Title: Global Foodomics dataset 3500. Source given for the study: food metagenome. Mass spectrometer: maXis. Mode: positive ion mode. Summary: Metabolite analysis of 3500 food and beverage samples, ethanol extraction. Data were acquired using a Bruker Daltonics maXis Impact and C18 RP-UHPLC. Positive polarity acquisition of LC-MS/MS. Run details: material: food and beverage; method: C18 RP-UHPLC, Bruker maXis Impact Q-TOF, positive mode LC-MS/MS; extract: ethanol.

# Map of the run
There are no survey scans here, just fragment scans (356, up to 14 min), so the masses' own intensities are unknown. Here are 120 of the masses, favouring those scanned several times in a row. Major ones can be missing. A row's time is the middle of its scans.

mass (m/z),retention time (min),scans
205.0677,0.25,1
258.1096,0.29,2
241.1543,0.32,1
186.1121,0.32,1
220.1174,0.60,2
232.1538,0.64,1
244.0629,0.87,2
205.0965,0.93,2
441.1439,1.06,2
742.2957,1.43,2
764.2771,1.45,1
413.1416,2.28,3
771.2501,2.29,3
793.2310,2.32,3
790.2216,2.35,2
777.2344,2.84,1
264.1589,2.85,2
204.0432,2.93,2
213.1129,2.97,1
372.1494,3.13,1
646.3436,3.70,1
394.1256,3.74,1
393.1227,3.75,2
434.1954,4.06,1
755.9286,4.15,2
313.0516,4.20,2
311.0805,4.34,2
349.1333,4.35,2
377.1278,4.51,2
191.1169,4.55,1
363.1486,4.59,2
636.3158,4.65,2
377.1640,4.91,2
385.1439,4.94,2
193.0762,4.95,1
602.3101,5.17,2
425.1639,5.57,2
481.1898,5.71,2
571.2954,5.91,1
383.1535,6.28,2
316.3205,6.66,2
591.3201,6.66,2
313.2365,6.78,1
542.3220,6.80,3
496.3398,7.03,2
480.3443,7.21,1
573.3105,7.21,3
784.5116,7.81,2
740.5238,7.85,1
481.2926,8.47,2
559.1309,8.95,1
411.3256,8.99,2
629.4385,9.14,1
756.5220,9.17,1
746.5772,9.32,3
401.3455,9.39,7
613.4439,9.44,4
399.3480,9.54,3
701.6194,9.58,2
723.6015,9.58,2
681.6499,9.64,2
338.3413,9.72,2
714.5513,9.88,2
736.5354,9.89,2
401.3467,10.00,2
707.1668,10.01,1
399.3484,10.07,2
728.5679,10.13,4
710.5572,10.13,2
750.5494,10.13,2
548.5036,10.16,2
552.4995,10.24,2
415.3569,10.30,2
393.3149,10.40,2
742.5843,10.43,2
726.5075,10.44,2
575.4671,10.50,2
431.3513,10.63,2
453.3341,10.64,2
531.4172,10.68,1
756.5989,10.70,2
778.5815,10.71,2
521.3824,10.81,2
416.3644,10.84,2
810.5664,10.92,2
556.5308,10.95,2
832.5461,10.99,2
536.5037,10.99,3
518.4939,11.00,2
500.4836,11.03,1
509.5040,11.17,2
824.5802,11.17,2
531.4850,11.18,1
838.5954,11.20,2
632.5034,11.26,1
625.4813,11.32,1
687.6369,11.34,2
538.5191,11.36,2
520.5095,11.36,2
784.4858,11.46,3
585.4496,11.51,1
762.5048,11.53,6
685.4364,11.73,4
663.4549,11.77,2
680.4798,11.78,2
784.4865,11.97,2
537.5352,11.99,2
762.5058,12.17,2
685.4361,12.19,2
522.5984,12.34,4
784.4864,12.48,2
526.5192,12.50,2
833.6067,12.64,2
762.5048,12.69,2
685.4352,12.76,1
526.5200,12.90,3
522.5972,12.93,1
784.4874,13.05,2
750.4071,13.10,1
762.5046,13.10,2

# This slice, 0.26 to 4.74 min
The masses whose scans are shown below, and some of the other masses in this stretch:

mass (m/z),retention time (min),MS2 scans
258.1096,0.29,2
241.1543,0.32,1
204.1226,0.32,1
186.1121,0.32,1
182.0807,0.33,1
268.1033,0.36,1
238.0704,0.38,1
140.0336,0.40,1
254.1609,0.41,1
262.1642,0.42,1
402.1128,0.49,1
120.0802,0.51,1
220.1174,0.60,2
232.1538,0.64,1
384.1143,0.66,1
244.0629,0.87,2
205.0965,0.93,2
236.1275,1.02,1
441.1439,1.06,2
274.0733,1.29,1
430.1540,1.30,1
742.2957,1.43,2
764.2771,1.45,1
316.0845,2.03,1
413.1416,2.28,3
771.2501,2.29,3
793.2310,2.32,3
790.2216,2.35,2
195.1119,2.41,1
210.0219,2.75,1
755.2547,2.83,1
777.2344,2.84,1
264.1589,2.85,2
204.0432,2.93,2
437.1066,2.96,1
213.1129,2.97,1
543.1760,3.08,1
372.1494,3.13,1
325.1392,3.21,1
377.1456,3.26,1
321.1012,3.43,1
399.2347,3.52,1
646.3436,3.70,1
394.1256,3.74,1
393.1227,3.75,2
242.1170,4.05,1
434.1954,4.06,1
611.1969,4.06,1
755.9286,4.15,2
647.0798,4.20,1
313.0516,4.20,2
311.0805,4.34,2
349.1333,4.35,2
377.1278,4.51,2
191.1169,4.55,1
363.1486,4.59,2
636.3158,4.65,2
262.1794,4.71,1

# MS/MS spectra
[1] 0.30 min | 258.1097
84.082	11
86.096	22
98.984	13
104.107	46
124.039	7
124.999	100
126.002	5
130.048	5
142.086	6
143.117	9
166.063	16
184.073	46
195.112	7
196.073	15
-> Formula C8H20NO6P, ion [M+H]+. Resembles Glycero-3-phosphocholine (C[N+](C)(C)CCOP(=O)([O-])OCC(O)CO) but not peak for peak; possibly an isomer.
Fragment ions:
184.073 C5H15NO4P+ (C3H6O2 lost)
166.063 C5H13NO3P+ (C3H8O3 lost)
124.999 C2H6O4P+
104.107 C5H14NO+
98.984 H4O4P+
86.096 C5H12N+

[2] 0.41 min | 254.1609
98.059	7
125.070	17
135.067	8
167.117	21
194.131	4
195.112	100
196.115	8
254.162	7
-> Tentatively Verpacamide A, NC(N)=NCCCC1NC(=O)C2CCCN2C1=O or a related isomer (C11H19N5O2, [M+H]+). Confidence 0.67. Likely class: Carboxylic acids and derivatives.
Fragment ions:
254.162 C11H20N5O2+ precursor
195.112 C10H15N2O2+ (CH5N3 lost)
167.117 C9H15N2O+ (C2H5N3O lost)
135.067 C6H7N4+
125.070 C6H9N2O+
98.059 C5H8NO+

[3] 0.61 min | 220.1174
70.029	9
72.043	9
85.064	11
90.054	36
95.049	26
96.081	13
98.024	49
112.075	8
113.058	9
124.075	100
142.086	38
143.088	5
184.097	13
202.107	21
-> [M+H]+ of C9H17NO5. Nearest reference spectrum pantothenic acid, CC(C)(CO)C(O)C(=O)NCCC(=O)O; the fit is partial, so an isomer is as likely.
Fragment ions:
202.107 C9H16NO4+ (H2O lost)
184.097 C9H14NO3+ (2 H2O lost)
142.086 C7H12NO2+ (C2H6O3 lost)
124.075 C7H10NO+
112.075 C6H10NO+
98.024 C4H4NO2+
96.081 C6H10N+
95.049 C6H7O+
90.054 C3H8NO2+
85.064 C5H9O+
72.043 C3H6NO+
70.029 C3H4NO+

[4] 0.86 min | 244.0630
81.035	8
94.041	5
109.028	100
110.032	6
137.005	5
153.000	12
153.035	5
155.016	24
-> The ion is C10H14NO4S+. Confidence 0.99.
Fragment ions:
155.016 C7H7O2S+ (C3H7NO2 lost)
153.000 C7H5O2S+ (C3H9NO2 lost)
137.005 C7H5OS+
109.028 C6H5O2+

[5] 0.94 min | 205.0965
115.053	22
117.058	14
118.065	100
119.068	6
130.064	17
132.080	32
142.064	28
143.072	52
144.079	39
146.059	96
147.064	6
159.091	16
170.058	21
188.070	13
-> Neutral formula C11H12N2O2 ([M+H]+); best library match Tryptophan, SMILES NC(Cc1c[nH]c2ccccc12)C(=O)O.
Fragment ions:
188.070 C11H10NO2+ (NH3 lost)
159.091 C10H11N2+ tryptophan immonium
146.059 C9H8NO+ (C2H5NO lost)
143.072 C10H9N+•
142.064 C10H8N+ (CH5NO2 lost)
132.080 C9H10N+ from *Cc1c[nH]c2ccccc12
118.065 C8H8N+ from *c1c[nH]c2ccccc12
117.058 C8H7N+•

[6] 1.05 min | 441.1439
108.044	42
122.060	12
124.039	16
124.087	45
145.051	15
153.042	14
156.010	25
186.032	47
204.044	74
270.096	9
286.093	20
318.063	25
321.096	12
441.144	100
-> [M+H]+ of C18H24N4O7S, probably Cc1cc(C)nc(NS(=O)(=O)c2ccc(NC3OC(CO)C(O)C(O)C3O)cc2)n1. Confidence 0.75.
Ranked candidates for C18H24N4O7S [M+H]+:
Cc1cc(C)nc(NS(=O)(=O)c2ccc(NC3OC(CO)C(O)C(O)C3O)cc2)n1 (0.75)
not listed (0.25)
Fragment ions:
441.144 C18H25N4O7S+ precursor
318.063 C12H16NO7S+ from *S(=O)(=O)c1ccc(NC2OC(CO)C(O)C(O)C2O)cc1
270.096 C12H16NO6+
186.032 C6H8N3O2S+ from *S(=O)(=O)Nc1nc(C)cc(C)n1
156.010 C6H6NO2S+
153.042 C7H7NO3+•
145.051 C7H5N4+
124.087 C6H10N3+ from *Nc1nc(C)cc(C)n1
124.039 C6H6NO2+
122.060 C7H8NO+
108.044 C6H6NO+

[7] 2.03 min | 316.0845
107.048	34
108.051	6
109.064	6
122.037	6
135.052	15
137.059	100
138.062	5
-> Tentative formulas, best first: C13H18NO6S+ 0.60. The first would be C13H17NO6S as [M+H]+. Under C13H18NO6S+: fragment formulas: 137.059 C8H9O2+, 109.064 C7H9O+, 107.048 C7H7O+.

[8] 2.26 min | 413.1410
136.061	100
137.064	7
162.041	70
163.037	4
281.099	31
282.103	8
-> Putatively N6-Threonylcarbamoyladenosine (C15H20N6O8, [M+H]+): CC(O)C(NC(=O)Nc1ncnc2c1ncn2C1OC(CO)C(O)C1O)C(=O)O A positional isomer or stereoisomer could give the same spectrum.
Fragment ions:
281.099 C10H13N6O4+ from *n1cnc2c(NC(=O)NC(C(=O)O)C(C)O)ncnc21
162.041 C6H4N5O+
136.061 C5H6N5+ protonated adenine

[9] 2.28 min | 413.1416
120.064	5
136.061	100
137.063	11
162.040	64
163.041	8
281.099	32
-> C15H20N6O8, seen as [M+H]+. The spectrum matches N6-Threonylcarbamoyladenosine, CC(O)C(NC(=O)Nc1ncnc2c1ncn2C1OC(CO)C(O)C1O)C(=O)O (MSI level 2). Isomers are not excluded.
Fragment ions:
281.099 C10H13N6O4+ from *n1cnc2c(NC(=O)NC(C(=O)O)C(C)O)ncnc21

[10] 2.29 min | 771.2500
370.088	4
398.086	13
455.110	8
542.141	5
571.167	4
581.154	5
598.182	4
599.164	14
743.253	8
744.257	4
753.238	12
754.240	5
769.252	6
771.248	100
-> Mass differences fit H2O to 753.238, CO to 743.253.

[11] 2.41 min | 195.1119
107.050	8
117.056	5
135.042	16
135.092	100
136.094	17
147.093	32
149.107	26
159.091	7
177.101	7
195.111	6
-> Ion C10H15N2O2+, likely [M+H]+ of C10H14N2O2; structure open. Confidence 0.89.
Fragment ions:
195.111 C10H15N2O2+ precursor
177.101 C10H13N2O+ (H2O lost)
159.091 C10H11N2+ (2 H2O lost)
149.107 C9H13N2+ (CH2O2 lost)
135.092 C8H11N2+ (C2H4O2 lost)
107.050 C7H7O+ (C3H8N2O lost)

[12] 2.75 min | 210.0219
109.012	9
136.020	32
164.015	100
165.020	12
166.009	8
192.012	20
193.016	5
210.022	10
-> Ion formula probably C9H8NO3S+. The call may need more than this one scan. Confidence 0.81.
Ranked candidates for C9H7NO3S [M+H]+:
2-(2-oxo-1,3-benzothiazol-3-yl)acetic acid, O=C(O)Cn1c(=O)sc2ccccc21 (0.12)
2-(2-thiophen-2-yl-1,3-oxazol-4-yl)acetic acid, O=C(O)Cc1coc(-c2cccs2)n1 (0.06)
not listed (0.82)
Fragment ions:
210.022 C9H8NO3S+ precursor
164.015 C8H6NOS+ (CH2O2 lost)

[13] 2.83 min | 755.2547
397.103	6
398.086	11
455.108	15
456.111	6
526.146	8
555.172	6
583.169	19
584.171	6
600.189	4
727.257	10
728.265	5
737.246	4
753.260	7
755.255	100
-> Tentative formulas, best first: C39H39N4O12+ 0.11. Mass differences fit CO to 727.257.

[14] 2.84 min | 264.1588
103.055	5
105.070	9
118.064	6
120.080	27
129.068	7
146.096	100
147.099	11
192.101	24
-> Ion C15H22NO3+, likely [M+H]+ of C15H21NO3; structure open. Confidence 0.88.
Fragment ions:
192.101 C11H14NO2+ (C4H8O lost)
146.096 C10H12N+
120.080 C8H10N+
118.064 C8H8N+
105.070 C8H9+

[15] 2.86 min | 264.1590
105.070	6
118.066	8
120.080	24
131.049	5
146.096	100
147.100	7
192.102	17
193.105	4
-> The ion is C15H22NO3+. Confidence 1.00.
Fragment ions:
192.102 C11H14NO2+ (C4H8O lost)
146.096 C10H12N+
131.049 C9H7O+
120.080 C8H10N+
118.066 C8H8N+
105.070 C8H9+

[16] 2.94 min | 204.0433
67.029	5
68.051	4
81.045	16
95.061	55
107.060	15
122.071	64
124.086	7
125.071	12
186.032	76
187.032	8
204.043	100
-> The ion is C6H10N3O3S+. Confidence 0.99.
Fragment ions:
204.043 C6H10N3O3S+ precursor
186.032 C6H8N3O2S+ (H2O lost)
125.071 C6H9N2O+ (HNO2S lost)
124.086 C6H10N3+ (SO3 lost)
122.071 C6H8N3+ (H2O3S lost)
107.060 C6H7N2+ (H3NO3S lost)
95.061 C5H7N2+
81.045 C4H5N2+
67.029 C3H3N2+

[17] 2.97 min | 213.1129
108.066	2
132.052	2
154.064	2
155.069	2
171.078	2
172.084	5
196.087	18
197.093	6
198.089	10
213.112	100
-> The ion is C12H13N4+. This scan alone may not settle the call. Confidence 0.96.
Fragment ions:
213.112 C12H13N4+ precursor
198.089 C11H10N4+•
197.093 C12H11N3+•
196.087 C12H10N3+ (NH3 lost)
171.078 C10H9N3+•
154.064 C11H8N+ (CH5N3 lost)

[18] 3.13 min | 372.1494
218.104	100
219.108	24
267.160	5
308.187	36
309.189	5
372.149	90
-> Not annotated.

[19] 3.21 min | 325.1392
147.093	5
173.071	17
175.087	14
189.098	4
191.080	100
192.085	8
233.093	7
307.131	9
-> [M+H]+ of C15H20N2O6, probably Quinoxalinedione + 2Methyl +, Cc1cc2[nH]c(=O)c(=O)n(CC(O)C(O)C(O)CO)c2cc1C. Confidence 0.79.
Ranked candidates for C15H20N2O6 [M+H]+:
Quinoxalinedione + 2Methyl +, Cc1cc2[nH]c(=O)c(=O)n(CC(O)C(O)C(O)CO)c2cc1C (0.79)
Cc1cc2[nH]c(=O)c(=O)[nH]c2c(CC(O)C(O)C(O)CO)c1C (0.05)
not listed (0.16)
Fragment ions:
233.093 C12H13N2O3+ from *C(O)Cn1c(=O)c(=O)[nH]c2cc(C)c(C)cc21
191.080 C10H11N2O2+ from *n1c(=O)c(=O)[nH]c2cc(C)c(C)cc21
175.087 C10H11N2O+
173.071 C10H9N2O+

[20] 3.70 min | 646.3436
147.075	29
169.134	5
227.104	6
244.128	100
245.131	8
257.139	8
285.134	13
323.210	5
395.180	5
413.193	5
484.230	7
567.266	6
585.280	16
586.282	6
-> Ion formula probably C32H48N5O9+. Confidence 0.52.
Fragment ions:
585.280 C31H41N2O9+ (CH7N3 lost)
567.266 C31H39N2O8+
484.230 C27H34NO7+
395.180 C19H27N2O7+
244.128 C10H18N3O4+
169.134 C9H17N2O+
147.075 C5H11N2O3+

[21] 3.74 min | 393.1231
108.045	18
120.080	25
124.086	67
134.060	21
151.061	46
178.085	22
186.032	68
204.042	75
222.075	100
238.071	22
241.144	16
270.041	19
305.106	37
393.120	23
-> Ion C17H21N4O5S+, likely [M+H]+ of C17H20N4O5S; structure open. Confidence 0.93.
Fragment ions:
393.120 C17H21N4O5S+ precursor
305.106 C14H17N4O2S+ (C3H4O3 lost)
241.144 C14H17N4+
238.071 C11H12NO5+
222.075 C11H12NO4+
178.085 C10H12NO2+
151.061 C6H7N4O+
134.060 C8H8NO+
124.086 C6H10N3+
120.080 C8H10N+
108.045 C6H6NO+

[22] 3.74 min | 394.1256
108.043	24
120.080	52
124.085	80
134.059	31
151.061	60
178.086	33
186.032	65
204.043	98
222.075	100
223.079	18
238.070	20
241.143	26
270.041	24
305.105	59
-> Ion C17H21N4O5S+, likely [M+H]+ of C17H20N4O5S; structure open. What was isolated is the M+1 isotope of that ion. Confidence 0.85.

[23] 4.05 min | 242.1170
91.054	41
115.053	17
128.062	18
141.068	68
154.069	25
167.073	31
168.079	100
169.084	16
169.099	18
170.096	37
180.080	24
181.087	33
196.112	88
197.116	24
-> Ion formula probably C15H16NO2+. This ion alone may not settle the call. Confidence 0.66.
Fragment ions:
196.112 C14H14N+ (CH2O2 lost)
181.087 C13H11N+•
180.080 C13H10N+ (C2H6O2 lost)
170.096 C12H12N+ (C3H4O2 lost)
167.073 C12H9N+•
141.068 C11H9+
128.062 C10H8+•
115.053 C9H7+
91.054 C7H7+

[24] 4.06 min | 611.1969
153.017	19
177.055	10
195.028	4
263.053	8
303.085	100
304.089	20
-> Tentatively Hesperidin, COc1ccc(C2CC(=O)c3c(O)cc(OC4OC(COC5OC(C)C(O)C(O)C5O)C(O)C(O)C4O)cc3O2)cc1O or a related isomer (C28H34O15, [M+H]+). Confidence 0.51. Likely class: Flavonoids.
Fragment ions:
303.085 C16H15O6+
263.053 C13H11O6+
195.028 C9H7O5+
177.055 C10H9O3+

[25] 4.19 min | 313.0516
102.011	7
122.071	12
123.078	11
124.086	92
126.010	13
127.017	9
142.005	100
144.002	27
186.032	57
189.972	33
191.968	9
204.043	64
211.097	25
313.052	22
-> Tentatively Cc1cc(C)nc(NS(=O)(=O)c2ccc(N)c(Cl)c2)n1 (C12H13ClN4O2S, [M+H]+). Confidence 0.65. Likely class: Benzene and substituted derivatives.
Ranked candidates for C12H13ClN4O2S [M+H]+:
Cc1cc(C)nc(NS(=O)(=O)c2ccc(N)c(Cl)c2)n1 (0.65)
Cc1cc(C)nc(NS(=O)(=O)c2ccc(N)cc2Cl)n1 (0.05)
not listed (0.30)
Fragment ions:
313.052 C12H14ClN4O2S+ precursor
211.097 C12H11N4+
204.043 C11H9ClN2+•
189.972 C6H5ClNO2S+
186.032 C6H8N3O2S+
142.005 C6H5ClNO+
126.010 C6H5ClN+
124.086 C6H10N3+
123.078 C6H9N3+•
122.071 C6H8N3+
102.011 C4H5ClN+

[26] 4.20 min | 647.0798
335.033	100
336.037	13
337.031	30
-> Comes out with scan 25, and the two masses fit one molecule, C12H13ClN4O2S, as [M+H]+ there and [2M+Na]+ here. Tentatively Cc1cc(C)nc(NS(=O)(=O)c2ccc(N)c(Cl)c2)n1 (C12H13ClN4O2S, [2M+Na]+). This ion alone may not settle the call. Confidence 0.57.

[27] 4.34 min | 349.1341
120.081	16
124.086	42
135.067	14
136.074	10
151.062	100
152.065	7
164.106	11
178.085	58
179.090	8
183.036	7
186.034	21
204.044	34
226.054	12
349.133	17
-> Tentatively Cc1cc(C)nc(NS(=O)(=O)c2ccc(NC(=O)C(C)C)cc2)n1 or a related isomer (C16H20N4O3S, [M+H]+). Confidence 0.51. Likely class: Benzene and substituted derivatives.
Fragment ions:
349.133 C16H21N4O3S+ precursor
226.054 C10H12NO3S+
178.085 C10H12NO2+
164.106 C10H14NO+
151.062 C8H9NO2+•
124.086 C6H10N3+
120.081 C8H10N+

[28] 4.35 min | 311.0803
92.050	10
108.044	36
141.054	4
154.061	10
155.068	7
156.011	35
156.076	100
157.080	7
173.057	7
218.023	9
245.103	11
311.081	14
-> [M+H]+ of C12H14N4O4S, probably Sulfadimethoxine, COc1cc(NS(=O)(=O)c2ccc(N)cc2)nc(OC)n1. Confidence 0.79.
Ranked candidates for C12H14N4O4S [M+H]+:
Sulfadimethoxine, COc1cc(NS(=O)(=O)c2ccc(N)cc2)nc(OC)n1 (0.79)
sulphamoprine, COc1cc(OC)nc(NS(=O)(=O)c2ccc(N)cc2)n1 (0.09)
Sulfadoxine, COc1ncnc(NS(=O)(=O)c2ccc(N)cc2)c1OC (0.05)
not listed (0.07)
Fragment ions:
311.081 C12H15N4O4S+ precursor
245.103 C12H13N4O2+ (H2O2S lost)
218.023 C6H8N3O4S+ from *S(=O)(=O)Nc1cc(OC)nc(OC)n1
156.076 C6H10N3O2+ from *Nc1cc(OC)nc(OC)n1
156.011 C6H6NO2S+ from *S(=O)(=O)c1ccc(N)cc1
154.061 C6H8N3O2+ from *Nc1cc(OC)nc(OC)n1
141.054 C7H9O3+
108.044 C6H6NO+
92.050 C6H6N+ from *c1ccc(N)cc1

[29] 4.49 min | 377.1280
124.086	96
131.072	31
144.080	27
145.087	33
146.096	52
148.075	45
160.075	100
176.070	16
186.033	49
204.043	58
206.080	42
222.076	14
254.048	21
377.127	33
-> By mass alone: 146.096 C10H12N+, 144.080 C10H10N+, 124.086 C6H10N3+.

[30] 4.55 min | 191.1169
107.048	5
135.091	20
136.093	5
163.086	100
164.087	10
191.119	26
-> Ion C11H15N2O+, likely [M+H]+ of C11H14N2O; structure open. Confidence 0.87.
Fragment ions:
191.119 C11H15N2O+ precursor
163.086 C9H11N2O+ (C2H4 lost)
135.091 C8H11N2+ (C3H4O lost)
107.048 C7H7O+ (C4H8N2 lost)

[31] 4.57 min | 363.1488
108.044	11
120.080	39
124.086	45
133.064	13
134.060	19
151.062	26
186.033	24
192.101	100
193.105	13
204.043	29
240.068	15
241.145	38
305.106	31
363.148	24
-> Ion formula probably C17H23N4O3S+. Confidence 0.71. Likely class: Benzene and substituted derivatives.
Ranked candidates for C17H22N4O3S [M+H]+:
CC(=O)CC(C)Nc1ccc(S(=O)(=O)Nc2nc(C)cc(C)n2)cc1 (in silico) (0.08)
CCC(=O)C(C)Nc1ccc(S(=O)(=O)Nc2nc(C)cc(C)n2)cc1 (in silico) (0.03)
not listed (0.89)
Fragment ions:
363.148 C17H23N4O3S+ precursor
305.106 C14H17N4O2S+ (C3H6O lost)
241.145 C14H17N4+
240.068 C11H14NO3S+
192.101 C11H14NO2+
151.062 C6H7N4O+
134.060 C8H8NO+
133.064 C9H9O+
124.086 C6H10N3+
120.080 C8H10N+
108.044 C6H6NO+

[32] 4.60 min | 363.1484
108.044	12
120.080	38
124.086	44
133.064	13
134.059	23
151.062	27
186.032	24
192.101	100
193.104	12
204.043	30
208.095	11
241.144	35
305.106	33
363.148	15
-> Ion formula probably C17H23N4O3S+. Confidence 0.71. Likely class: Benzene and substituted derivatives.
Ranked candidates for C17H22N4O3S [M+H]+:
CC(=O)CC(C)Nc1ccc(S(=O)(=O)Nc2nc(C)cc(C)n2)cc1 (in silico) (0.08)
CCC(=O)C(C)Nc1ccc(S(=O)(=O)Nc2nc(C)cc(C)n2)cc1 (in silico) (0.03)
not listed (0.89)
Fragment ions:
363.148 C17H23N4O3S+ precursor
305.106 C14H17N4O2S+ (C3H6O lost)
241.144 C14H17N4+
208.095 C9H12N4O2+•
192.101 C11H14NO2+
151.062 C6H7N4O+
134.059 C8H8NO+
133.064 C9H9O+
124.086 C6H10N3+
120.080 C8H10N+
108.044 C6H6NO+

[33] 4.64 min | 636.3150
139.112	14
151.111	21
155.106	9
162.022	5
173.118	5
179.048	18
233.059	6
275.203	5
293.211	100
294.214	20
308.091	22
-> The ion is C28H50N3O11S+. Confidence 0.95. Likely class: Carboxylic acids and derivatives.
Fragment ions:
293.211 C18H29O3+
275.203 C15H31O2S+
162.022 C5H8NO3S+
155.106 C9H15O2+
151.111 C10H15O+
139.112 C9H15O+

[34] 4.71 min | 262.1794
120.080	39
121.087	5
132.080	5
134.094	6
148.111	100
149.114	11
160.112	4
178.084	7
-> Ion C16H24NO2+, likely [M+H]+ of C16H23NO2; structure open. Confidence 0.88.
Fragment ions:
160.112 C11H14N+
148.111 C10H14N+
132.080 C9H10N+
120.080 C8H10N+

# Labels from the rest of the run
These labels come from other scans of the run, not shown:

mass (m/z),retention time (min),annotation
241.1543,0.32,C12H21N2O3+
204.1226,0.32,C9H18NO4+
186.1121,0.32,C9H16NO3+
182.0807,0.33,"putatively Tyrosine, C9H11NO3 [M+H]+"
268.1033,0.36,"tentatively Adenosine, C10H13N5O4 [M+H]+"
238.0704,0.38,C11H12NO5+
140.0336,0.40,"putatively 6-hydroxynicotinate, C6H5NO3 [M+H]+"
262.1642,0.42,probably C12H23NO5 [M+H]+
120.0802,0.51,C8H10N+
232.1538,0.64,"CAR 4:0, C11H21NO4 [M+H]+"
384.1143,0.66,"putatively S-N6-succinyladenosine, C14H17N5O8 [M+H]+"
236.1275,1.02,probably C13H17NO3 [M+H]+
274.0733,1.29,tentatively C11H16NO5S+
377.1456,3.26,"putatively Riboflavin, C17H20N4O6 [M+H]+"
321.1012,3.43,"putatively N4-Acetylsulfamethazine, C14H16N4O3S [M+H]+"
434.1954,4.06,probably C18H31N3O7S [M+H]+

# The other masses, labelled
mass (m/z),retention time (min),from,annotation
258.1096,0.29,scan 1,"tentatively Glycero-3-phosphocholine or an isomer, C8H20NO6P [M+H]+"
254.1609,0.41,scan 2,"tentatively Verpacamide A or an isomer, C11H19N5O2 [M+H]+"
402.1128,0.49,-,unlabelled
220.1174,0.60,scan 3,"tentatively pantothenic acid or an isomer, C9H17NO5 [M+H]+"
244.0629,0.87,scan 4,C10H14NO4S+
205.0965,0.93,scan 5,"putatively Tryptophan, C11H12N2O2 [M+H]+"
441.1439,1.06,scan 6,"likely Cc1cc(C)nc(NS(=O)(=O)c2ccc(NC3OC(CO)C(O)C(O)C3O)cc2)n1, C18H24N4O7S [M+H]+"
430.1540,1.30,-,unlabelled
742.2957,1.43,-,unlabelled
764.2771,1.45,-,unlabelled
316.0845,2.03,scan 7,unlabelled
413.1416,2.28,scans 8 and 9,"putatively N6-Threonylcarbamoyladenosine, C15H20N6O8 [M+H]+"
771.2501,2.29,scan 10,unlabelled
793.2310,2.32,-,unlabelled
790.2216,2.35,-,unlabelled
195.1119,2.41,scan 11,probably C10H14N2O2 [M+H]+
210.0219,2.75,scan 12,tentatively C9H8NO3S+
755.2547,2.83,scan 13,unlabelled
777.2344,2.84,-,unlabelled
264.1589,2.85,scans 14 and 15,probably C15H21NO3 [M+H]+
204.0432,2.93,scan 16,C6H10N3O3S+
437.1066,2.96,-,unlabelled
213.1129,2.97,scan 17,probably C12H13N4+
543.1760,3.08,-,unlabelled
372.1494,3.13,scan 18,unlabelled
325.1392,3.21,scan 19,"likely Quinoxalinedione + 2Methyl +, C15H20N2O6 [M+H]+"
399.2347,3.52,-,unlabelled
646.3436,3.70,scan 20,tentatively C32H48N5O9+
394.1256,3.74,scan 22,perhaps an isotope peak of C17H21N4O5S+
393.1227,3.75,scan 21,probably C17H20N4O5S [M+H]+
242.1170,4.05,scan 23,tentatively C15H16NO2+
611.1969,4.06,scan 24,"tentatively Hesperidin or an isomer, C28H34O15 [M+H]+"
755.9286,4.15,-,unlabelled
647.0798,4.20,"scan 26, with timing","probably [2M+Na]+ of the molecule that gives 313.0516 (tentatively Cc1cc(C)nc(NS(=O)(=O)c2ccc(N)c(Cl)c2)n1), often an added standard"
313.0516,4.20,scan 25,"tentatively Cc1cc(C)nc(NS(=O)(=O)c2ccc(N)c(Cl)c2)n1, C12H13ClN4O2S [M+H]+, often an added standard"
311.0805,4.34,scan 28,"likely Sulfadimethoxine, C12H14N4O4S [M+H]+, often an added standard"
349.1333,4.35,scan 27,"tentatively Cc1cc(C)nc(NS(=O)(=O)c2ccc(NC(=O)C(C)C)cc2)n1 or an isomer, C16H20N4O3S [M+H]+"
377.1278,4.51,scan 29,unlabelled
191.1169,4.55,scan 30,probably C11H14N2O [M+H]+
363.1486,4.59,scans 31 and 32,tentatively C17H23N4O3S+
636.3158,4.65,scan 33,C28H50N3O11S+
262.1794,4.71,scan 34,probably C16H23NO2 [M+H]+

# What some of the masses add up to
- At 4.20 min, 2 masses probably come from one molecule, tentatively Cc1cc(C)nc(NS(=O)(=O)c2ccc(N)c(Cl)c2)n1 (C12H13ClN4O2S), often an added standard: 313.0516 [M+H]+ and 647.0798 [2M+Na]+.